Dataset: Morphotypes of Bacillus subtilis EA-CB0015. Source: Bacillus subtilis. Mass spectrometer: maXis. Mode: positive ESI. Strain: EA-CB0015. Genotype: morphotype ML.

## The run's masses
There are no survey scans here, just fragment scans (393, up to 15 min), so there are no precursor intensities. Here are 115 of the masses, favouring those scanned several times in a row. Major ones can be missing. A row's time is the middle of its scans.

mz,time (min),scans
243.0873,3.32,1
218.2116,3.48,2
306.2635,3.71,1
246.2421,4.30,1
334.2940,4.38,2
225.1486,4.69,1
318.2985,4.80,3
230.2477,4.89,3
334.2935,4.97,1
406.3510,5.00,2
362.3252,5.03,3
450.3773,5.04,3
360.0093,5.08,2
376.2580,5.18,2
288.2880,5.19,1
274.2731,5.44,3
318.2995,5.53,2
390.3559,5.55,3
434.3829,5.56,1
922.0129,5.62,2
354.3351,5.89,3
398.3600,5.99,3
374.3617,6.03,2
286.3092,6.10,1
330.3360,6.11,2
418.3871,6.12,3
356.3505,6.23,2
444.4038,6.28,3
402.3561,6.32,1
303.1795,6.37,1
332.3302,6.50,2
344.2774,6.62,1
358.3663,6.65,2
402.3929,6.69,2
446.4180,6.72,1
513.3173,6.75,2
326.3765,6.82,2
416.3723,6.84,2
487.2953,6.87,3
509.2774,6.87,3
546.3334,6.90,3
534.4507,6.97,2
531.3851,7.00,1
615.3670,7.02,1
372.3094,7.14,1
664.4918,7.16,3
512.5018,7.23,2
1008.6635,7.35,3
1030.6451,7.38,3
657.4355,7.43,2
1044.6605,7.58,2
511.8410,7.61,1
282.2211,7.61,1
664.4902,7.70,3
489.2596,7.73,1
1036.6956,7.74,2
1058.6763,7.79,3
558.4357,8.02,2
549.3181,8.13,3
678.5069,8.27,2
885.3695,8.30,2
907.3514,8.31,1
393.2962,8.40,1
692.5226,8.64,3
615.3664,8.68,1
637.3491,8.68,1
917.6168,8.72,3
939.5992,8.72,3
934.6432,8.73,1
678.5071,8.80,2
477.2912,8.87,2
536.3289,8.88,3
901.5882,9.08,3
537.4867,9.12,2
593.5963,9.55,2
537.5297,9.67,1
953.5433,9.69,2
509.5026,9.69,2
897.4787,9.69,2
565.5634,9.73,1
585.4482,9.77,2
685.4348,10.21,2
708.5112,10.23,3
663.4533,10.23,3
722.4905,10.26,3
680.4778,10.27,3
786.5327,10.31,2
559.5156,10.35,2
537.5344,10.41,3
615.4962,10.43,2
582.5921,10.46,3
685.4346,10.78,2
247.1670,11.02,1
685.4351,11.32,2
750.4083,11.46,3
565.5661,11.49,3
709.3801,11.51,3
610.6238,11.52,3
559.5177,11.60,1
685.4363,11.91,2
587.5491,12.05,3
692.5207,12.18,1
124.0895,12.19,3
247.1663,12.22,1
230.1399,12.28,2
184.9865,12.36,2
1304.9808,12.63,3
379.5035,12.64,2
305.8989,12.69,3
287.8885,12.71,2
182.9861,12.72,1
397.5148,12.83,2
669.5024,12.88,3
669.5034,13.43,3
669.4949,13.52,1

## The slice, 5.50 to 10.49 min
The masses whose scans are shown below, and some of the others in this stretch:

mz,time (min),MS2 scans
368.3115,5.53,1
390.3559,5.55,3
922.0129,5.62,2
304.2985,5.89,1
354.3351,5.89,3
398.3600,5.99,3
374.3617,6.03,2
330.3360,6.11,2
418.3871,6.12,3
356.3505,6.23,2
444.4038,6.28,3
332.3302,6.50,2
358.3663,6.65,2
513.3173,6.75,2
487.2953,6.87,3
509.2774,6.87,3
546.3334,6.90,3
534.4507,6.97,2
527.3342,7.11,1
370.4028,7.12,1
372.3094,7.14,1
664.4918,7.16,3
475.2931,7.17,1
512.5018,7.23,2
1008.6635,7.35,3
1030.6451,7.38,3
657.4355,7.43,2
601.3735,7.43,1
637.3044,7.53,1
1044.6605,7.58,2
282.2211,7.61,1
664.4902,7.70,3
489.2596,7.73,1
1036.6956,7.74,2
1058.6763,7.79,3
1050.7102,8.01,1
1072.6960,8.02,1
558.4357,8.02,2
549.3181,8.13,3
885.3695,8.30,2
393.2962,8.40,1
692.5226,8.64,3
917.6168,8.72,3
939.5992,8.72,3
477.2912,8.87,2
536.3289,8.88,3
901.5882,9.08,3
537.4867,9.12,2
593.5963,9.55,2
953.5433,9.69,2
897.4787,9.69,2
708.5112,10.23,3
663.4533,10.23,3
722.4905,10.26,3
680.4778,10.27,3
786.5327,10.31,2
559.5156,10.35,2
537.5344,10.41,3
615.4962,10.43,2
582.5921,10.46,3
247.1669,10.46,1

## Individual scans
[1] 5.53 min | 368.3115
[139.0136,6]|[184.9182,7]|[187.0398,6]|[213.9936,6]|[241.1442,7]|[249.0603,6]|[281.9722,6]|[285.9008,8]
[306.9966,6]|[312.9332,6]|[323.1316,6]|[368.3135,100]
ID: The ion is C20H43NNaO3+. This ion alone may not settle the call.

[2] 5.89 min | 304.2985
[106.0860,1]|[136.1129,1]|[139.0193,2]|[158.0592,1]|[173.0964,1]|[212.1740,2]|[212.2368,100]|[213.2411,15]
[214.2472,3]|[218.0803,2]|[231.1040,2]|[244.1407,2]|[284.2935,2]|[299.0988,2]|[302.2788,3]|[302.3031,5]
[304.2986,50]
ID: The ion is C21H38N+. This scan alone may not settle the call. Confidence 0.97.
Peak formulas, by exact mass:
  212.2368 C14H30N+ (loss of C7H8)
  304.2986 C21H38N+ precursor

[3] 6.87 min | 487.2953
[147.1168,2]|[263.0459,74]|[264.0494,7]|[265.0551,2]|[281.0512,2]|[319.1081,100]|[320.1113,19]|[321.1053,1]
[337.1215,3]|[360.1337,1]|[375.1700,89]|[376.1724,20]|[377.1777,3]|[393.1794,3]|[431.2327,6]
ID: [M+H]+ of C29H43O4P; best candidate, uncertain: CC(C)(C)c1cc2c(c(C(C)(C)C)c1)OP(=O)(O)Oc1c(cc(C(C)(C)C)cc1C(C)(C)C)C2. Confidence 0.53.
Peak formulas, by exact mass:
  263.0459 C13H12O4P+
  319.1081 C17H20O4P+ (loss of C12H24)
  375.1700 C21H28O4P+ (loss of C8H16)
  431.2327 C25H36O4P+ (loss of C4H8)
Chance of each structure for C29H43O4P [M+H]+:
  CC(C)(C)c1cc2c(c(C(C)(C)C)c1)OP(=O)(O)Oc1c(cc(C(C)(C)C)cc1C(C)(C)C)C2, p=53%
  CC(C)(C)c1ccc2c(C(C)(C)C)c1Cc1c(C(C)(C)C)ccc(c1C(C)(C)C)OP(=O)(O)O2, p=4%
  COP1(=O)Oc2c(cc(C(C)(C)C)cc2C(C)(C)C)-c2cc(C(C)(C)C)cc(C(C)(C)C)c2O1, p=4%
  CC(C)(C)c1cc2c(c(C(C)(C)C)c1)Cc1c(cc(C(C)(C)C)cc1C(C)(C)C)OP(=O)(O)O2, p=4%
  not listed, p=35%

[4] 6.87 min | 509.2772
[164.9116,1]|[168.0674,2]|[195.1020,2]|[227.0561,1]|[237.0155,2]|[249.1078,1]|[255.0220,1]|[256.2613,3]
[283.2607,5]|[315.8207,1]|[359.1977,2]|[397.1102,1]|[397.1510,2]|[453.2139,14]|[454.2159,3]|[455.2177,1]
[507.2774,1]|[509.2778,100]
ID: Appears at about the same time as scan 3, and the two masses fit one molecule, C29H43O4P, as [M+H]+ there and [M+Na]+ here. The ion is then C29H43NaO4P+.

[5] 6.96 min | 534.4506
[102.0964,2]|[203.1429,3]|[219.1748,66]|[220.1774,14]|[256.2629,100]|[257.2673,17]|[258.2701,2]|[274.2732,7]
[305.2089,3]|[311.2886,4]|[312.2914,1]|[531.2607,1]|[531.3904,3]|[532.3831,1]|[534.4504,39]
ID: Ion formula probably C33H60NO4+. Confidence 0.52.
Peak formulas, by exact mass:
  219.1748 C15H23O+
  256.2629 C16H34NO+
  274.2732 C16H36NO2+
  534.4504 C33H60NO4+ precursor
Chance of each structure for C33H59NO4 [M+H]+:
  CCCCCCCCCCCCN(CCO)CCOC(=O)CCc1cc(C(C)(C)C)c(O)c(C(C)(C)C)c1 (in silico), p=13%
  not listed, p=87%

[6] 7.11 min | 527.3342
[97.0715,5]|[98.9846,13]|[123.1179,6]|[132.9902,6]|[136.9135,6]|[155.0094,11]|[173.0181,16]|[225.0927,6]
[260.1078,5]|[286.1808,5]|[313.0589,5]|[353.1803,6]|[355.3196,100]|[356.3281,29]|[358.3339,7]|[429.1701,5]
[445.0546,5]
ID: Probably LPG 19:0, C25H51O9P, as [M+H]+. Confidence 0.76.
Peak formulas, by exact mass:
  98.9846 H4O4P+
  123.1179 C9H15+
  155.0094 C3H8O5P+
  225.0927 C15H13O2+
  355.3196 C22H43O3+ (loss of C3H9O6P)

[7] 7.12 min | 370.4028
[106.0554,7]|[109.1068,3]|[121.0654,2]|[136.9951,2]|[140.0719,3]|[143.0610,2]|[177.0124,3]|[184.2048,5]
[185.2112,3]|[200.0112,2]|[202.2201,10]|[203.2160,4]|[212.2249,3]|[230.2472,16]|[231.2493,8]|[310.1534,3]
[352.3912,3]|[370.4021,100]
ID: Ion formula probably C24H52NO+.

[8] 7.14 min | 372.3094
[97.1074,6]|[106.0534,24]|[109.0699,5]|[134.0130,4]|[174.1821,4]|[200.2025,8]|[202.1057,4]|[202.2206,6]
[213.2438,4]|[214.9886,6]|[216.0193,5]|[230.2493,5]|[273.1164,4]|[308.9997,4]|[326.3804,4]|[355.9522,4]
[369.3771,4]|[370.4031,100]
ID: Ion formula probably C21H42NO4+. Some main peaks are unassigned, so the spectrum may be mixed.

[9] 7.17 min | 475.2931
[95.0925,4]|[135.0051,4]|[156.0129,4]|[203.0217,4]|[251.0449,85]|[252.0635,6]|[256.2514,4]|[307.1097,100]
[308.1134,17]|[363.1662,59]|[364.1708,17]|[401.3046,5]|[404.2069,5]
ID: The ion is C28H44O4P+. This scan alone may not settle the call.

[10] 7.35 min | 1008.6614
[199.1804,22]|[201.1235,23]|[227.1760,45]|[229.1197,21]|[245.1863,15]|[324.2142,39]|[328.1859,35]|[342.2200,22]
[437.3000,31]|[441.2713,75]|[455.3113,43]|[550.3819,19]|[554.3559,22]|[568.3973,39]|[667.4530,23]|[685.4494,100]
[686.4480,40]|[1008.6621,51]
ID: [M+H]+ of C51H89N7O13: Surfactin A, CC(C)CCCCCCCC1CC(=O)NC(CCC(=O)O)C(=O)NC(CC(C)C)C(=O)NC(CC(C)C)C(=O)NC(C(C)C)C(=O)NC(CC(=O)O)C(=O)NC(CC(C)C)C(=O)NC(CC(C)C)C(=O)O1, or an isomer much like it. Confidence 0.90. Likely class: Peptidomimetics.
Peak formulas, by exact mass:
  199.1804 C11H23N2O+
  201.1235 C9H17N2O3+
  227.1760 C12H23N2O2+
  245.1863 C12H25N2O3+
  1008.6621 C51H90N7O13+ precursor
Chance of each structure for C51H89N7O13 [M+H]+:
  Surfactin A, CC(C)CCCCCCCC1CC(=O)NC(CCC(=O)O)C(=O)NC(CC(C)C)C(=O)NC(CC(C)C)C(=O)NC(C(C)C)C(=O)NC(CC(=O)O)C(=O)NC(CC(C)C)C(=O)NC(CC(C)C)C(=O)O1, p=14%
  CCC(C)CCCCCCC1CC(=O)NC(CCC(=O)O)C(=O)NC(CC(C)C)C(=O)NC(CC(C)C)C(=O)NC(C(C)C)C(=O)NC(CC(=O)O)C(=O)NC(CC(C)C)C(=O)NC(CC(C)C)C(=O)O1, p=7%
  CCC(C)C1NC(=O)C(CC(C)C)NC(=O)C(CC(=O)O)NC(=O)C(C(C)C)NC(=O)C(CC(C)C)NC(=O)C(CC(C)C)NC(=O)C(CCC(=O)O)NC(=O)CC(CCCCCCCC(C)C)OC1=O, p=5%
  not listed, p=74%

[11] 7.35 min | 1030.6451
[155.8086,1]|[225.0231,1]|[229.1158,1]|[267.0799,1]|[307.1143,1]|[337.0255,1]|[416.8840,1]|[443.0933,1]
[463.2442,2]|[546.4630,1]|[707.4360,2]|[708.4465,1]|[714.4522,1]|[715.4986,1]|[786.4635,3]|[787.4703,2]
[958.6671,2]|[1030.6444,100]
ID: Elutes with scan 10, and the two masses fit one molecule, C51H89N7O13, as [M+H]+ there and [M+Na]+ here. So this ion is probably C51H89N7NaO13+.
Chance of each structure for C51H89N7O13 [M+Na]+:
  CCC(C)C1NC(=O)C(CC(C)C)NC(=O)C(CC(=O)O)NC(=O)C(C(C)C)NC(=O)C(CC(C)C)NC(=O)C(CC(C)C)NC(=O)C(CCC(=O)O)NC(=O)CC(CCCCCCCC(C)C)OC1=O, p=11%
  Surfactin A, CC(C)CCCCCCCC1CC(=O)NC(CCC(=O)O)C(=O)NC(CC(C)C)C(=O)NC(CC(C)C)C(=O)NC(C(C)C)C(=O)NC(CC(=O)O)C(=O)NC(CC(C)C)C(=O)NC(CC(C)C)C(=O)O1, p=9%
  CCC(C)CCCCCCC1CC(=O)NC(CCC(=O)O)C(=O)NC(CC(C)C)C(=O)NC(CC(C)C)C(=O)NC(C(C)C)C(=O)NC(CC(=O)O)C(=O)NC(CC(C)C)C(=O)NC(CC(C)C)C(=O)O1, p=6%
  CCC(C)CCCCCCC1CC(=O)NC(CCC(=O)O)C(=O)NC(CC(C)C)C(=O)NC(CC(C)C)C(=O)NC(C(C)C)C(=O)NC(CC(=O)O)C(=O)NC(CC(C)C)C(=O)NC(C(C)CC)C(=O)O1, p=5%
  not listed, p=69%

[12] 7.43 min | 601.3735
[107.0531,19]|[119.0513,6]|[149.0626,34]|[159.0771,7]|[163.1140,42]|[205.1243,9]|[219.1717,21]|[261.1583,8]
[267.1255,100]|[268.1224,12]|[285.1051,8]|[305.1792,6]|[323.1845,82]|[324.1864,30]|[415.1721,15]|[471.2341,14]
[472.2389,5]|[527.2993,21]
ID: Likely formula C35H52O8 ([M+H]+, ion C35H53O8+). Confidence 0.74. Likely class: Benzene and substituted derivatives. This scan alone may not settle the call.
Peak formulas, by exact mass:
  205.1243 C13H17O2+
  267.1255 C14H19O5+
  323.1845 C18H27O5+
  527.2993 C31H43O7+ (loss of C4H10O)

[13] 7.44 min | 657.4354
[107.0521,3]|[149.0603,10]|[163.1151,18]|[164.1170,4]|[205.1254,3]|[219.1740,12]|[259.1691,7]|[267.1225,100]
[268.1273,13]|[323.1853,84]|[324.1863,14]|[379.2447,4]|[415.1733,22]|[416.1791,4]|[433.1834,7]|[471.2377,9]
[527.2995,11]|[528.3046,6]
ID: [M+H]+ of C39H60O8; best candidate, uncertain: CC(C)(C)c1cc(CCC(=O)OCC(CO)(CO)COC(=O)CCc2cc(C(C)(C)C)c(O)c(C(C)(C)C)c2)cc(C(C)(C)C)c1O. Confidence 0.65. Likely class: Benzene and substituted derivatives.
Peak formulas, by exact mass:
  149.0603 C9H9O2+
  219.1740 C15H23O+
  259.1691 C17H23O2+
  267.1225 C14H19O5+
  323.1853 C18H27O5+
  415.1733 C23H27O7+
  433.1834 C23H29O8+
  471.2377 C27H35O7+ (loss of C12H26O)
  527.2995 C31H43O7+ (loss of C8H18O)
Chance of each structure for C39H60O8 [M+H]+:
  CC(C)(C)c1cc(CCC(=O)OCC(CO)(CO)COC(=O)CCc2cc(C(C)(C)C)c(O)c(C(C)(C)C)c2)cc(C(C)(C)C)c1O, p=65%
  CC(C)(C)c1cc(CCC(=O)OCC(C)(COC(=O)CCc2cc(C(C)(C)C)c(O)c(C(C)(C)C)c2)C(O)O)cc(C(C)(C)C)c1O, p=7%
  not listed, p=28%

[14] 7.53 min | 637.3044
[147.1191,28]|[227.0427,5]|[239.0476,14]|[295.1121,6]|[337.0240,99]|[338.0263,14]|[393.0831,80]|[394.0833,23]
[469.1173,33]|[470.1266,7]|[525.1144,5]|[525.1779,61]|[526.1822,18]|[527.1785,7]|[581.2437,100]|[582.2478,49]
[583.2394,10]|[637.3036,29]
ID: Ion formula probably C33H51O8P2+. Confidence 0.58.
Peak formulas, by exact mass:
  469.1173 C21H27O8P2+ (loss of C12H24)
  525.1779 C25H35O8P2+ (loss of C8H16)
  581.2437 C29H43O8P2+ (loss of C4H8)
  637.3036 C33H51O8P2+ precursor
Chance of each structure for C33H50O8P2 [M+H]+:
  CC(C)(C)c1ccc(OP2(=O)OCC3(CO2)COP(=O)(Oc2ccc(C(C)(C)C)cc2C(C)(C)C)OC3)c(C(C)(C)C)c1, p=47%
  not listed, p=53%

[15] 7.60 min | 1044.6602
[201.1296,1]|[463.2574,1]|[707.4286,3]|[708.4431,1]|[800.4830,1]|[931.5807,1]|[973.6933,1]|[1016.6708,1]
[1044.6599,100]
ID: [M+Na]+ of C52H91N7O13; probably Surfactin B, CC(C)CCCCCCCCC1CC(=O)NC(CCC(=O)O)C(=O)NC(CC(C)C)C(=O)NC(CC(C)C)C(=O)NC(C(C)C)C(=O)NC(CC(=O)O)C(=O)NC(CC(C)C)C(=O)NC(CC(C)C)C(=O)O1 or a near isomer. This scan alone may not settle the call. Confidence 0.77.
Peak formulas, by exact mass:
  201.1296 C14H17O+
  1016.6708 C51H91N7NaO12+ (loss of CO)
  1044.6599 C52H91N7NaO13+ precursor
Chance of each structure for C52H91N7O13 [M+Na]+:
  Surfactin B, CC(C)CCCCCCCCC1CC(=O)NC(CCC(=O)O)C(=O)NC(CC(C)C)C(=O)NC(CC(C)C)C(=O)NC(C(C)C)C(=O)NC(CC(=O)O)C(=O)NC(CC(C)C)C(=O)NC(CC(C)C)C(=O)O1, p=42%
  Surfactin, CCCCCCCCCCCC1CC(=O)NC(CCC(=O)O)C(=O)NC(CC(C)C)C(=O)NC(CC(C)C)C(=O)NC(C(C)C)C(=O)NC(CC(=O)O)C(=O)NC(CC(C)C)C(=O)NC(CC(C)C)C(=O)O1, p=4%
  not listed, p=54%

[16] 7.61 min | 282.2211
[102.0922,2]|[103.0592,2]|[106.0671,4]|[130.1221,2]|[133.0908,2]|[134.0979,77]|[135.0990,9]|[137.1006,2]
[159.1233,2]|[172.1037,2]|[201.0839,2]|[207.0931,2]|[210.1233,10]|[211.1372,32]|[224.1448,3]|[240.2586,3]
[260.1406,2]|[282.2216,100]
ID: Likely formula C20H27N ([M+H]+, ion C20H28N+). Confidence 0.92. Likely class: Benzene and substituted derivatives. This scan alone may not settle the call.
Peak formulas, by exact mass:
  134.0979 C9H12N+ (loss of C11H16)
  224.1448 C16H18N+ (loss of C4H10)
  282.2216 C20H28N+ precursor
Chance of each structure for C20H27N [M+H]+:
  N-phenyl-4-(2,4,4-trimethylpentan-2-yl)aniline, CC(C)(C)CC(C)(C)c1ccc(Nc2ccccc2)cc1, p=29%
  DBDPA, CC(C)(C)c1ccc(Nc2ccc(C(C)(C)C)cc2)cc1, p=3%
  not listed, p=68%

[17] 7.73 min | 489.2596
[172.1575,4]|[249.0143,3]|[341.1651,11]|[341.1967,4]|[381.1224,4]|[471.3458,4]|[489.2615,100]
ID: Ion formula probably C29H38NaO5+. This ion alone may not settle the call.

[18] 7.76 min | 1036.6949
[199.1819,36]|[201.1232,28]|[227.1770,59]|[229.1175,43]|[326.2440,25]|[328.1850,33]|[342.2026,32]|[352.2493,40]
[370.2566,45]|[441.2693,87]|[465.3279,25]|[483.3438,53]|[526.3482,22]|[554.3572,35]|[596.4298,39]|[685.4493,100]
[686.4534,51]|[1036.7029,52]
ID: Likely formula C53H93N7O13 ([M+H]+, ion C53H94N7O13+). Confidence 0.97.
Peak formulas, by exact mass:
  199.1819 C11H23N2O+
  201.1232 C9H17N2O3+
  227.1770 C12H23N2O2+
  326.2440 C17H32N3O3+
  1036.7029 C53H94N7O13+ precursor
Chance of each structure for C53H93N7O13 [M+H]+:
  Surfactin C, CC(C)CCCCCCCCCC1CC(O)=NC(CCC(=O)O)C(O)=NC(CC(C)C)C(O)=NC(CC(C)C)C(O)=NC(C(C)C)C(O)=NC(CC(=O)O)C(O)=NC(CC(C)C)C(O)=NC(CC(C)C)C(=O)O1, p=11%
  CCCCCCCCCCCCC1CC(=O)NC(CCC(=O)O)C(=O)NC(CC(C)C)C(=O)NC(CC(C)C)C(=O)NC(C(C)C)C(=O)NC(CC(=O)O)C(=O)NC(CC(C)C)C(=O)NC(CC(C)C)C(=O)O1, p=11%
  CCC(C)CCCCCCCCC1CC(O)=NC(CCC(=O)O)C(O)=NC(CC(C)C)C(O)=NC(CC(C)C)C(O)=NC(C(C)C)C(O)=NC(CC(=O)O)C(O)=NC(CC(C)C)C(O)=NC(CC(C)C)C(=O)O1, p=6%
  CC(C)CCCCCCCCCCC1OC(=O)C(CC(C)C)NC(=O)C(CC(C)C)NC(=O)C(CC(=O)O)NC(=O)C(C(C)C)NC(=O)C(CC(C)C)NC(=O)C(CC(C)C)NC(=O)C(CCC(=O)O)NC1=O, p=4%
  not listed, p=68%

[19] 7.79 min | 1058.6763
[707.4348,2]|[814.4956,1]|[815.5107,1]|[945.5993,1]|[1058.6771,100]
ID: Comes out with scan 18, and the two masses fit one molecule, C53H93N7O13, as [M+H]+ there and [M+Na]+ here. That would make the ion C53H93N7NaO13+.
Chance of each structure for C53H93N7O13 [M+Na]+:
  Surfactin C, CC(C)CCCCCCCCCC1CC(O)=NC(CCC(=O)O)C(O)=NC(CC(C)C)C(O)=NC(CC(C)C)C(O)=NC(C(C)C)C(O)=NC(CC(=O)O)C(O)=NC(CC(C)C)C(O)=NC(CC(C)C)C(=O)O1, p=20%
  not listed, p=80%

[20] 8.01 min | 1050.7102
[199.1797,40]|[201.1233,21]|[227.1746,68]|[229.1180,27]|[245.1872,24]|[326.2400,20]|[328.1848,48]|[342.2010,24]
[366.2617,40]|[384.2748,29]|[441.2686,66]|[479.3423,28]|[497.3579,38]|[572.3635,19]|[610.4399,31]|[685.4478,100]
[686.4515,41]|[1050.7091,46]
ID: [M+H]+ of C54H95N7O13: Surfactin D, CC(C)CCCCCCCCCCC1CC(=O)NC(CCC(=O)O)C(=O)NC(CC(C)C)C(=O)NC(CC(C)C)C(=O)NC(C(C)C)C(=O)NC(CC(=O)O)C(=O)NC(CC(C)C)C(=O)NC(CC(C)C)C(=O)O1, or an isomer much like it. Confidence 0.91. Likely class: Peptidomimetics.
Peak formulas, by exact mass:
  201.1233 C9H17N2O3+
  229.1180 C10H17N2O4+
  245.1872 C12H25N2O3+
  326.2400 C12H32N5O5+
  1050.7091 C54H96N7O13+ precursor
Chance of each structure for C54H95N7O13 [M+H]+:
  Surfactin D, CC(C)CCCCCCCCCCC1CC(=O)NC(CCC(=O)O)C(=O)NC(CC(C)C)C(=O)NC(CC(C)C)C(=O)NC(C(C)C)C(=O)NC(CC(=O)O)C(=O)NC(CC(C)C)C(=O)NC(CC(C)C)C(=O)O1, p=5%
  CCCCCCCCCCCCCC1CC(=O)NC(CCC(=O)O)C(=O)NC(CC(C)C)C(=O)NC(CC(C)C)C(=O)NC(C(C)C)C(=O)NC(CC(=O)O)C(=O)NC(CC(C)C)C(=O)NC(CC(C)C)C(=O)O1 (in silico), p=4%
  CCCC1NC(=O)C(CCC(=O)O)NC(=O)CC(CCCCCCCCCCCC(C)C)OC(=O)C(C(C)C)NC(=O)C(CC(C)C)NC(=O)C(CC(=O)O)NC(=O)C(CC(C)C)NC(=O)C(CC(C)C)NC1=O, p=4%
  not listed, p=87%

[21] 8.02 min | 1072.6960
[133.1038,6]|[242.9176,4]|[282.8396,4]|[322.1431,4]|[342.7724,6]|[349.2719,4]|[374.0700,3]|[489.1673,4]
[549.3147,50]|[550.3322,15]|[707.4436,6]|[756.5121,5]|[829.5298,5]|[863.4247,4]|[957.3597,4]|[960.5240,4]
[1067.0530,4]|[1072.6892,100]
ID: Appears at about the same time as scan 20, and together they fit one molecule, C54H95N7O13, as [M+H]+ there and [M+Na]+ here. The ion is then C54H95N7NaO13+.

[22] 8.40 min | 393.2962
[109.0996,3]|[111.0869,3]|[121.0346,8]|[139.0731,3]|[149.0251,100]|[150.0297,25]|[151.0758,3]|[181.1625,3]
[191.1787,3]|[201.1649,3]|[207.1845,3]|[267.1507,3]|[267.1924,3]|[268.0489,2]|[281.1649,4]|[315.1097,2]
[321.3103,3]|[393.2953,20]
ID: Likely formula C22H42O4 ([M+Na]+, ion C22H42NaO4+). Some main peaks are unassigned, so the spectrum may be mixed.

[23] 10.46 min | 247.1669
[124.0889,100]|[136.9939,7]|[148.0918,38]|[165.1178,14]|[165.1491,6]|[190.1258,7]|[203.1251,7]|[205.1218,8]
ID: Ion formula probably C12H19N6+. This scan alone may not settle the call. Some main peaks are unassigned, so the spectrum may be mixed.

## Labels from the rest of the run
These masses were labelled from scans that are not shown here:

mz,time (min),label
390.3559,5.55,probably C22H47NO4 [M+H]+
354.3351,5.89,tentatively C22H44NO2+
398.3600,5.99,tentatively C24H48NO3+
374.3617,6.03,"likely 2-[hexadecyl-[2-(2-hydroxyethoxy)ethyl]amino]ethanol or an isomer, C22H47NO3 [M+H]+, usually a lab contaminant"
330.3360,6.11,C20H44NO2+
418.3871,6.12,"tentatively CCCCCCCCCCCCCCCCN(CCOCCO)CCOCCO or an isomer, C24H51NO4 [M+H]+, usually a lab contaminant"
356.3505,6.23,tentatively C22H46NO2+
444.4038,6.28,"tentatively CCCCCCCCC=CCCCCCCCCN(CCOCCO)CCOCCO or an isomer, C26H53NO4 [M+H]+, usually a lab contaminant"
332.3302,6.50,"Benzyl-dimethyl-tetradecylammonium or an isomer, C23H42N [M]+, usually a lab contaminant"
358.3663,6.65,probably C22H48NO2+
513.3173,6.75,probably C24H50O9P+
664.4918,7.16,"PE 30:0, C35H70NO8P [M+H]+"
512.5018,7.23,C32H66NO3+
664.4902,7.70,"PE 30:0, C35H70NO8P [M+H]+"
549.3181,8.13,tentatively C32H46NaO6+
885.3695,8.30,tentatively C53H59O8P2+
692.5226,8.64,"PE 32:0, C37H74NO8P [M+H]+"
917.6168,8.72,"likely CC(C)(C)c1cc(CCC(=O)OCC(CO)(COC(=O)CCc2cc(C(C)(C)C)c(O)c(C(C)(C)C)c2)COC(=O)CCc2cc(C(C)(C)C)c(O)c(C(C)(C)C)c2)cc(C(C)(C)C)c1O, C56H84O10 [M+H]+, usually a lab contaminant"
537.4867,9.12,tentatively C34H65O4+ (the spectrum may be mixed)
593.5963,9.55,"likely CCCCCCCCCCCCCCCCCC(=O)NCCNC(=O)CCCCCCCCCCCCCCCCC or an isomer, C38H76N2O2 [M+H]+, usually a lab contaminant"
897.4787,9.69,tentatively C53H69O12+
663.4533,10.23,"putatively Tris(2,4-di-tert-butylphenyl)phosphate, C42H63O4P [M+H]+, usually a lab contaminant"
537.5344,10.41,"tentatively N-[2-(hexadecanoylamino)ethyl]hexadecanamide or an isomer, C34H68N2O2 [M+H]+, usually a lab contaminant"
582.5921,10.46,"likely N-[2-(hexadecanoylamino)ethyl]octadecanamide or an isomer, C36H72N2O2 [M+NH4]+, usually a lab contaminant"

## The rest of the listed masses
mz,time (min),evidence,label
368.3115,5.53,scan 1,probably C20H43NNaO3+
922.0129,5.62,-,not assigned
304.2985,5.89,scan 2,probably C21H38N+
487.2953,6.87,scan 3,"tentatively CC(C)(C)c1cc2c(c(C(C)(C)C)c1)OP(=O)(O)Oc1c(cc(C(C)(C)C)cc1C(C)(C)C)C2, C29H43O4P [M+H]+, usually a lab contaminant"
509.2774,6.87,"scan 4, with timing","probably [M+Na]+ of the molecule that gives 487.2953 (C29H43O4P), usually a lab contaminant"
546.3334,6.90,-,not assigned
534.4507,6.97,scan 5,tentatively C33H60NO4+
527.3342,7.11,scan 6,"likely LPG 19:0, C25H51O9P [M+H]+"
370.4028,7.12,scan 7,tentatively C24H52NO+
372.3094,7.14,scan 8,tentatively C21H42NO4+ (the spectrum may be mixed)
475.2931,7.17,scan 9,probably C28H44O4P+
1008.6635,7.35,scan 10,"Surfactin A or an isomer, C51H89N7O13 [M+H]+"
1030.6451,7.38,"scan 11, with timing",probably [M+Na]+ of the molecule that gives 1008.6635 (Surfactin A or an isomer)
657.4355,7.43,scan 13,"tentatively CC(C)(C)c1cc(CCC(=O)OCC(CO)(CO)COC(=O)CCc2cc(C(C)(C)C)c(O)c(C(C)(C)C)c2)cc(C(C)(C)C)c1O, C39H60O8 [M+H]+, usually a lab contaminant"
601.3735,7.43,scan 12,probably C35H52O8 [M+H]+
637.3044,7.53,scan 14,tentatively C33H51O8P2+
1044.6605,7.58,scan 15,"likely Surfactin B or an isomer, C52H91N7O13 [M+Na]+"
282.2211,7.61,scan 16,probably C20H27N [M+H]+
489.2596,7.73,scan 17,tentatively C29H38NaO5+
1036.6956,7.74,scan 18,probably C53H93N7O13 [M+H]+
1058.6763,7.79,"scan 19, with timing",probably [M+Na]+ of the molecule that gives 1036.6956 (C53H93N7O13)
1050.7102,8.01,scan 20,"Surfactin D or an isomer, C54H95N7O13 [M+H]+"
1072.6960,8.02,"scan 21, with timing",probably [M+Na]+ of the molecule that gives 1050.7102 (Surfactin D or an isomer)
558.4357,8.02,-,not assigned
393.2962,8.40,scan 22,probably C22H42O4 [M+Na]+ (the spectrum may be mixed)
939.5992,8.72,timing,"probably [M+Na]+ of the molecule that gives 917.6168 (C56H84O10), usually a lab contaminant"
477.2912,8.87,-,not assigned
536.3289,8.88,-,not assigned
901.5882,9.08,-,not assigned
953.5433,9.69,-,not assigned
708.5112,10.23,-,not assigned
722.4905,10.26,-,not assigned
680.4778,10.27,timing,"probably [M+NH4]+ of the molecule that gives 663.4533 (putatively Tris(2,4-di-tert-butylphenyl)phosphate), usually a lab contaminant"
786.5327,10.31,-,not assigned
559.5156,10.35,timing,"probably [M+Na]+ of the molecule that gives 537.5344 (tentatively N-[2-(hexadecanoylamino)ethyl]hexadecanamide or an isomer), usually a lab contaminant"
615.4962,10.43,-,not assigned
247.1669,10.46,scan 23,tentatively C12H19N6+ (the spectrum may be mixed)

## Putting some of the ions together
- At 6.87 min, 2 masses probably come from one molecule, tentatively CC(C)(C)c1cc2c(c(C(C)(C)C)c1)OP(=O)(O)Oc1c(cc(C(C)(C)C)cc1C(C)(C)C)C2 (C29H43O4P), usually a lab contaminant: 487.2953 [M+H]+ and 509.2774 [M+Na]+.
- At 7.35 min, 2 masses probably come from one molecule, Surfactin A or an isomer (C51H89N7O13): 1008.6635 [M+H]+ and 1030.6451 [M+Na]+.
- At 7.74 min, 2 masses probably come from one molecule, C53H93N7O13: 1036.6956 [M+H]+ and 1058.6763 [M+Na]+.
- At 8.01 min, 2 masses probably come from one molecule, Surfactin D or an isomer (C54H95N7O13): 1050.7102 [M+H]+ and 1072.6960 [M+Na]+.
- At 8.72 min, 2 masses probably come from one molecule, likely CC(C)(C)c1cc(CCC(=O)OCC(CO)(COC(=O)CCc2cc(C(C)(C)C)c(O)c(C(C)(C)C)c2)COC(=O)CCc2cc(C(C)(C)C)c(O)c(C(C)(C)C)c2)cc(C(C)(C)C)c1O (C56H84O10), usually a lab contaminant: 917.6168 [M+H]+ and 939.5992 [M+Na]+.
- At 10.23 min, 2 masses probably come from one molecule, putatively Tris(2,4-di-tert-butylphenyl)phosphate (C42H63O4P), usually a lab contaminant: 663.4533 [M+H]+ and 680.4778 [M+NH4]+.
- At 10.41 min, 2 masses probably come from one molecule, tentatively N-[2-(hexadecanoylamino)ethyl]hexadecanamide or an isomer (C34H68N2O2), usually a lab contaminant: 537.5344 [M+H]+ and 559.5156 [M+Na]+.